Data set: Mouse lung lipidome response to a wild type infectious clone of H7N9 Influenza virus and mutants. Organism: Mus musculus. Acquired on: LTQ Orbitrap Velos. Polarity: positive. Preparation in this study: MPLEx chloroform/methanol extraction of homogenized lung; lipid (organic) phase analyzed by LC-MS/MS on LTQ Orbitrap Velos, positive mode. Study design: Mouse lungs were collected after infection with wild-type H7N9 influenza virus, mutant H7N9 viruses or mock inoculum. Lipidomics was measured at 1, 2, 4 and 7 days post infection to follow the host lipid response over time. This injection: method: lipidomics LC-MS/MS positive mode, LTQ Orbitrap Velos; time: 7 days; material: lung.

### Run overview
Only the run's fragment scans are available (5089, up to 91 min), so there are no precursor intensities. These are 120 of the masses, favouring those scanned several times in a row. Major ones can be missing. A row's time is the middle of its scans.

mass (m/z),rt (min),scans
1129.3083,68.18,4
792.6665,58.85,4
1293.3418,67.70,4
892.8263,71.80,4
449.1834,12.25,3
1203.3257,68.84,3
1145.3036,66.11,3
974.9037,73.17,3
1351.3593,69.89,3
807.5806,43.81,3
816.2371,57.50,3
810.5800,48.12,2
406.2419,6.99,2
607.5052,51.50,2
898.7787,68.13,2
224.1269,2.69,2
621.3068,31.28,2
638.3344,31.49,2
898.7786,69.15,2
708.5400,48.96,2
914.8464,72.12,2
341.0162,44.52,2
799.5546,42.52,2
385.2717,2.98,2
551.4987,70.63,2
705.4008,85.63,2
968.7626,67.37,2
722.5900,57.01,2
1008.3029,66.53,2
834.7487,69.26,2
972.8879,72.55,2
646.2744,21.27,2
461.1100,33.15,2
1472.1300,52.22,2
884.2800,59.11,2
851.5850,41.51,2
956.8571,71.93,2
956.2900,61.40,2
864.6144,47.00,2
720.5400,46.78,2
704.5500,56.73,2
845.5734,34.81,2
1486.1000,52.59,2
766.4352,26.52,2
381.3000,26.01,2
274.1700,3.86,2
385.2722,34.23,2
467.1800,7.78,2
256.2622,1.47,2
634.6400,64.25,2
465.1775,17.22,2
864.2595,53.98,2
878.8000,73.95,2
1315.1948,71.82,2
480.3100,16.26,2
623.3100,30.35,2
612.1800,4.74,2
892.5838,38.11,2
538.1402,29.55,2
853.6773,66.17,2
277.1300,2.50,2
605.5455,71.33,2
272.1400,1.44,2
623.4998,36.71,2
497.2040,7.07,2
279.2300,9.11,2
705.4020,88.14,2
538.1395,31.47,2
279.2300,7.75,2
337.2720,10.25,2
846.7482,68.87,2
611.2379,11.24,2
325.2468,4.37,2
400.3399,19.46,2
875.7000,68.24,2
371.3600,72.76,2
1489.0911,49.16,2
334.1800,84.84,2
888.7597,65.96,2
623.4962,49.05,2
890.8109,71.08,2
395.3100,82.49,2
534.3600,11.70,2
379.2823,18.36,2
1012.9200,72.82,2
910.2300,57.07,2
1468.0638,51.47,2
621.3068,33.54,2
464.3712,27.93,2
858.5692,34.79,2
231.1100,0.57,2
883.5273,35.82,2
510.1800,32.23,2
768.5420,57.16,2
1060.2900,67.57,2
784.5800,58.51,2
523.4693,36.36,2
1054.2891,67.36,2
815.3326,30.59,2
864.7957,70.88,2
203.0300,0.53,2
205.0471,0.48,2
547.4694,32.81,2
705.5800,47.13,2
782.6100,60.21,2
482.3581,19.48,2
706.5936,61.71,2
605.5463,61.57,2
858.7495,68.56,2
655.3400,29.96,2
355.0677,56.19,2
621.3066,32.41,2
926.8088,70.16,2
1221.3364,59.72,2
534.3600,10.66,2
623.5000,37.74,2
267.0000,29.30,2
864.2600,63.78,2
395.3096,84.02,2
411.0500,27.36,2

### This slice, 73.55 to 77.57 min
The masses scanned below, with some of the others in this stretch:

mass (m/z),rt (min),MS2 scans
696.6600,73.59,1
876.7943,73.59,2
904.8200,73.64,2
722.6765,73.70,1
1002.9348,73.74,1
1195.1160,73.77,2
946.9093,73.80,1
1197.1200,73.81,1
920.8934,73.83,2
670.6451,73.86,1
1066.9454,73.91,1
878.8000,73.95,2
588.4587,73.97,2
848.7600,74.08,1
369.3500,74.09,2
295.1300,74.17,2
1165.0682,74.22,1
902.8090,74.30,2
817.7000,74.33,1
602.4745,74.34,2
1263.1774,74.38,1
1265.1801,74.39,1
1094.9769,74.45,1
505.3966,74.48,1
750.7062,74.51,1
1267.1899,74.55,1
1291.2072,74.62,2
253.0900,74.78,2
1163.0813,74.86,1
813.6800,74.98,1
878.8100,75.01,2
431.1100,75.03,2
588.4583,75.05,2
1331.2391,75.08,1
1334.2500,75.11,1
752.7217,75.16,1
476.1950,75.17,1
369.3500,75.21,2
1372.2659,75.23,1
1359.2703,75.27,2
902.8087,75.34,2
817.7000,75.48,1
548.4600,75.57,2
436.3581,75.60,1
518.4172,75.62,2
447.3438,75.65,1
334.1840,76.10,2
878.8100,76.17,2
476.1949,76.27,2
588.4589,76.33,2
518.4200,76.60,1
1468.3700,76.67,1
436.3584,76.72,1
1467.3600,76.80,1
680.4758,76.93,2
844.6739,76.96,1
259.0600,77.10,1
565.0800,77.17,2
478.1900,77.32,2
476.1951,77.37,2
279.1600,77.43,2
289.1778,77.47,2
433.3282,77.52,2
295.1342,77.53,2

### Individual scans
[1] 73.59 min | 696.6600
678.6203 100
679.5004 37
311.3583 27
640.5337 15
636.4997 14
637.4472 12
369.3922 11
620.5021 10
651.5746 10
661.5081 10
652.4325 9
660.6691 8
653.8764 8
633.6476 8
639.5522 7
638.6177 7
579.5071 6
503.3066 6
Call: Tentative composition C47H86NO2+. A better scan would help confirm this.

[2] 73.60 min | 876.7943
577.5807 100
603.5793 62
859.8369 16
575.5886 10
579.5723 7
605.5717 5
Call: Tentative composition C55H106NO6+. A better scan would help confirm this.

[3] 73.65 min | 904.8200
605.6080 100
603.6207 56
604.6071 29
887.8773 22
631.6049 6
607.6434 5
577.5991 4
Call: Tentative composition C57H108NO6+. The selected precursor is its M+2 isotope peak.

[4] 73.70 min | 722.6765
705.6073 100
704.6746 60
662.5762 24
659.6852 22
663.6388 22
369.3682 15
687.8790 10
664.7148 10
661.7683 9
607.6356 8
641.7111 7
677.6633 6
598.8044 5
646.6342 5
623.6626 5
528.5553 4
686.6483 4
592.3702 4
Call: Tentative composition C49H88NO2+. A better scan would help confirm this.

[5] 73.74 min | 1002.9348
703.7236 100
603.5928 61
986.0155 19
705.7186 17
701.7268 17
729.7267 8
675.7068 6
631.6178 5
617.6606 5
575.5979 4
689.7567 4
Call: Tentative composition C64H124NO6+.

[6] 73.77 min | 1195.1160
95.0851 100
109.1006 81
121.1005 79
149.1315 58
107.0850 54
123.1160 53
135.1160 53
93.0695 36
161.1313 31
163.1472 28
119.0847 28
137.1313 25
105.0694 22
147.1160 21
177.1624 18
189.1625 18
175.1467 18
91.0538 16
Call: By mass alone: 163.1472 C12H19+, 161.1313 C12H17+, 149.1315 C11H17+, 147.1160 C11H15+, 137.1313 C10H17+, 135.1160 C10H15+, 123.1160 C9H15+, 121.1005 C9H13+, 119.0847 C9H11+, 109.1006 C8H13+, 107.0850 C8H11+, 105.0694 C8H9+, 95.0851 C7H11+, 93.0695 C7H9+, 91.0538 C7H7+.

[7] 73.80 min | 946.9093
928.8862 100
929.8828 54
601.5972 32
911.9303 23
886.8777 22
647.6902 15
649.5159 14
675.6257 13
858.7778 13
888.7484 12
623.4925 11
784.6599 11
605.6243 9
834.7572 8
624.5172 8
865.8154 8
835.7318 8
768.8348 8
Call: Tentative composition C61H120NO5+. A better scan would help confirm this.

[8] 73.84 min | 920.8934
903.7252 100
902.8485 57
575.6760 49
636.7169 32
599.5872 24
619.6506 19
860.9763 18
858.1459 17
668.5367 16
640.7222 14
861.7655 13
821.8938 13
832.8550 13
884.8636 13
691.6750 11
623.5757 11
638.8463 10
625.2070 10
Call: Tentative composition C59H118NO5+. A better scan would help confirm this.

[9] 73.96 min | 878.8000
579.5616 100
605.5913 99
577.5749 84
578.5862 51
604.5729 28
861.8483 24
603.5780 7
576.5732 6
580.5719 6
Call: Tentative composition C55H106NO6+. The selected precursor is its M+2 isotope peak.

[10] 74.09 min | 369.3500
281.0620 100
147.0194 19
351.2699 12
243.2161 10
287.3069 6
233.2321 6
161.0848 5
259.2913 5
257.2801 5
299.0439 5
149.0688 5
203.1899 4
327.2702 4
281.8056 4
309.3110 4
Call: Tentative composition C27H45+. A better scan would help confirm this. Some main peaks are unassigned, so the spectrum may be mixed.

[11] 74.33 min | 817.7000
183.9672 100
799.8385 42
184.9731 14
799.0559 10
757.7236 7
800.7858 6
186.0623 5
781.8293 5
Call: Tentative composition C47H96N2O6P+. The selected precursor is its M+2 isotope peak.

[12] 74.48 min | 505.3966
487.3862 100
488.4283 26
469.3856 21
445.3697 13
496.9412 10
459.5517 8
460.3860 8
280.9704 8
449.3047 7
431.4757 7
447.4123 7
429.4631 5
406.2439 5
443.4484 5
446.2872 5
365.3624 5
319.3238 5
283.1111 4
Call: Tentative composition C30H53N2O4+. Estimated probability 0.54.
Fragment ions:
- 487.3862: C30H51N2O3+ (H2O lost)

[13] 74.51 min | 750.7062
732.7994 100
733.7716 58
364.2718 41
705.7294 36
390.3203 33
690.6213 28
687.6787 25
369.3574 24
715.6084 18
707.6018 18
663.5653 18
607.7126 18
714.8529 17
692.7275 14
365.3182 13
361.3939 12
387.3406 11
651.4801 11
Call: Tentative composition C51H92NO2+. Some main peaks are unassigned, so the spectrum may be mixed.

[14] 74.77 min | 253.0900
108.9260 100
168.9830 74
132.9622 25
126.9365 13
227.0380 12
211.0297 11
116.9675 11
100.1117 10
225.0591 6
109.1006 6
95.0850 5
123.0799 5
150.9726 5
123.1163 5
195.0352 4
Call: By mass alone: 123.0799 C8H11O+, 109.1006 C8H13+, 95.0850 C7H11+.

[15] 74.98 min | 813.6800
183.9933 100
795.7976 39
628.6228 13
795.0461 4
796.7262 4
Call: Tentative composition C47H94N2O6P+.

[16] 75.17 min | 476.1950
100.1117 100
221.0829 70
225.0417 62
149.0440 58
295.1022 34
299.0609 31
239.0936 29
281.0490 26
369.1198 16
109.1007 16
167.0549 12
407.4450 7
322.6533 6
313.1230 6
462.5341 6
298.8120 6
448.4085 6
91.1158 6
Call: By mass alone: 109.1007 C8H13+, 100.1117 C6H14N+.

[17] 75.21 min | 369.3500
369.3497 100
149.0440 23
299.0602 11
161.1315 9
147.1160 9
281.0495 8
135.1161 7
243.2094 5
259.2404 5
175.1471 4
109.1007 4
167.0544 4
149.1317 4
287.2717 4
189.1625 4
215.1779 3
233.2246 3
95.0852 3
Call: By mass alone: 161.1315 C12H17+, 149.1317 C11H17+, 147.1160 C11H15+, 135.1161 C10H15+, 109.1007 C8H13+, 95.0852 C7H11+.

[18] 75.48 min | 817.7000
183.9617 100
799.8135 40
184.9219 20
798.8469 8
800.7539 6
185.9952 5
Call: Tentative composition C47H96N2O6P+. The selected precursor is its M+2 isotope peak.

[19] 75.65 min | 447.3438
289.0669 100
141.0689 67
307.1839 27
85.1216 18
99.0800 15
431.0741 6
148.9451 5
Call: By mass alone: 141.0689 C11H9+, 99.0800 C6H11O+.

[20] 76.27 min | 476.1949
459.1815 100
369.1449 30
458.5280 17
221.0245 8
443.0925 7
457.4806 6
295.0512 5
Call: Reads as siloxane background ion. A better scan would help confirm this. Estimated probability 0.93.

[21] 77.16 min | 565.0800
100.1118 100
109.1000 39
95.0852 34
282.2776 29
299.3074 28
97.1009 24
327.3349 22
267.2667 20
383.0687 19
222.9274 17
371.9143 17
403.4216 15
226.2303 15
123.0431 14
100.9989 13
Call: Tentative composition C16H27N2O16P2+. Estimated probability 0.71.
Fragment ions:
- 95.0852: C7H11+
- 97.1009: C7H13+
- 100.1118: C6H14N+
- 100.9989: H6O4P+
- 109.1000: C8H13+
- 123.0431: C7H7O2+
- 222.9274: C4O9P+
Ranked candidates for C16H26N2O16P2 [M+H]+:
- dTDP-D-glucose, Cc1cn(C2CC(O)C(COP(=O)(O)OP(=O)(O)OC3OC(CO)C(O)C(O)C3O)O2)c(=O)[nH]c1=O (14%)
- not listed (86%)

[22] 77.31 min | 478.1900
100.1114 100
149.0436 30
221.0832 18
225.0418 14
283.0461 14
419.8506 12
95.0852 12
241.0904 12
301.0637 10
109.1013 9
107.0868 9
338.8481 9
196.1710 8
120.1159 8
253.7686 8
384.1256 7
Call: By mass alone: 109.1013 C8H13+, 100.1114 C6H14N+, 95.0852 C7H11+.

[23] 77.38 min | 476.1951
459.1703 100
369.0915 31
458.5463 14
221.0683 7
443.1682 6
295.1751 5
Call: Reads as siloxane background ion. A better scan would help confirm this. Estimated probability 0.93.

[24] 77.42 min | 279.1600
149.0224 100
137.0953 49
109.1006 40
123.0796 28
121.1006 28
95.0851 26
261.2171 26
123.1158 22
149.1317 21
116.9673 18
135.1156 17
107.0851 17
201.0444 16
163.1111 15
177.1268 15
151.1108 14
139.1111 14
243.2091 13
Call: Tentative formulas, best first: C13H27O4S+ 0.50. By mass alone: 163.1111 C11H15O+, 149.1317 C11H17+, 139.1111 C9H15O+, 135.1156 C10H15+, 123.1158 C9H15+, 121.1006 C9H13+, 109.1006 C8H13+, 107.0851 C8H11+, 95.0851 C7H11+.

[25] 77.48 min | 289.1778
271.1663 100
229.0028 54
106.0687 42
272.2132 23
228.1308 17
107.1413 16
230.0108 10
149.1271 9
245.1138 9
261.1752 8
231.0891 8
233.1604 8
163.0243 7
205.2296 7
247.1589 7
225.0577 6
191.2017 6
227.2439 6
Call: Tentative composition C18H25O3+. Some main peaks are unassigned, so the spectrum may be mixed.

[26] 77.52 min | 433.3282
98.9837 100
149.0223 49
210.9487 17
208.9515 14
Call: Tentative composition C27H45O4+. Some main peaks are unassigned, so the spectrum may be mixed.

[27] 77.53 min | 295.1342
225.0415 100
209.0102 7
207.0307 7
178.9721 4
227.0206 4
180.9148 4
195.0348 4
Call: Reads as siloxane background ion. Estimated probability 0.95.

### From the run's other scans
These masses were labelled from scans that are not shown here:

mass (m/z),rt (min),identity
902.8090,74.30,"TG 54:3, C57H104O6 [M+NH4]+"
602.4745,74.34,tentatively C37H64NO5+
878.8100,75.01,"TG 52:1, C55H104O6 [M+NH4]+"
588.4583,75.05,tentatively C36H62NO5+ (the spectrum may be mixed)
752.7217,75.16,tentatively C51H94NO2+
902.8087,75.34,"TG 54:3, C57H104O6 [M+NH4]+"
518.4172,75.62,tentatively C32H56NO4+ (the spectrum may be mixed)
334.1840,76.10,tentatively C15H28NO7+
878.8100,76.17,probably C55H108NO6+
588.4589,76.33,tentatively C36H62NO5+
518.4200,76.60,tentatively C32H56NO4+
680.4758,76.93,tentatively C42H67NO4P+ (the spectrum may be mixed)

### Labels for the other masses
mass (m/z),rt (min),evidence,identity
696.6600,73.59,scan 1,tentatively C47H86NO2+
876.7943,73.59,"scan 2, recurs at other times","tentatively C55H106NO6+ (perhaps background, or a peak's tail)"
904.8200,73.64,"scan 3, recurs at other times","perhaps an isotope peak of C57H108NO6+ (perhaps background, or a peak's tail)"
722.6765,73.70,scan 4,tentatively C49H88NO2+
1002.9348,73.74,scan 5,tentatively C64H124NO6+
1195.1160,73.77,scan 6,no label
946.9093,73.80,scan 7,tentatively C61H120NO5+
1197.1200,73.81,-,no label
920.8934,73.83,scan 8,tentatively C59H118NO5+
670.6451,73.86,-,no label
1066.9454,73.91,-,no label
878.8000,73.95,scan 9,perhaps an isotope peak of C55H106NO6+
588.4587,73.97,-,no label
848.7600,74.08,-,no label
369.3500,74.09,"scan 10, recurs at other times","tentatively C27H45+ (the spectrum may be mixed) (perhaps background, or a peak's tail)"
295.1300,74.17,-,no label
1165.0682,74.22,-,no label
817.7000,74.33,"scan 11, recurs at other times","perhaps an isotope peak of C47H96N2O6P+ (perhaps background, or a peak's tail)"
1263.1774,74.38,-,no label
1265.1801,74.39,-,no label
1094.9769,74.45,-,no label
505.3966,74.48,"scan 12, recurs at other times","tentatively C30H53N2O4+ (perhaps background, or a peak's tail)"
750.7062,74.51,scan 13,tentatively C51H92NO2+ (the spectrum may be mixed)
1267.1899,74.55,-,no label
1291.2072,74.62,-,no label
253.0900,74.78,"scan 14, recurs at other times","no label (perhaps background, or a peak's tail)"
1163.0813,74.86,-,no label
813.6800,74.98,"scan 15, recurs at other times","tentatively C47H94N2O6P+ (perhaps background, or a peak's tail)"
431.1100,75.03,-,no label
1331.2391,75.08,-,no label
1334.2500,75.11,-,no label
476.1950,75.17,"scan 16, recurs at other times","no label (perhaps background, or a peak's tail)"
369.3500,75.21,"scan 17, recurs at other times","no label (perhaps background, or a peak's tail)"
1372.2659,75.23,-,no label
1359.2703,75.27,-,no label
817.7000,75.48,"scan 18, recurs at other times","perhaps an isotope peak of C47H96N2O6P+ (perhaps background, or a peak's tail)"
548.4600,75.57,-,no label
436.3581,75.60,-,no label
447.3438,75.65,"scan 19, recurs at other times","no label (perhaps background, or a peak's tail)"
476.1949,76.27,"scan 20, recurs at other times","probably a siloxane background ion (perhaps background, or a peak's tail)"
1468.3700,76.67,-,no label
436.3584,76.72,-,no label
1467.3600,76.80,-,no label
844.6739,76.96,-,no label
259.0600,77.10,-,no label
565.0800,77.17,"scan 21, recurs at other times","tentatively C16H27N2O16P2+ (perhaps background, or a peak's tail)"
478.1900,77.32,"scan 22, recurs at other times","no label (perhaps background, or a peak's tail)"
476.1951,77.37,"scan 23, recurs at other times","probably a siloxane background ion (perhaps background, or a peak's tail)"
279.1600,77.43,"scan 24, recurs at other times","no label (perhaps background, or a peak's tail)"
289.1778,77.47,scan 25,tentatively C18H25O3+ (the spectrum may be mixed)
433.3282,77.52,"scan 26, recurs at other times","tentatively C27H45O4+ (the spectrum may be mixed) (perhaps background, or a peak's tail)"
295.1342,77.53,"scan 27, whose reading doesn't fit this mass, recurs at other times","no label (perhaps background, or a peak's tail)"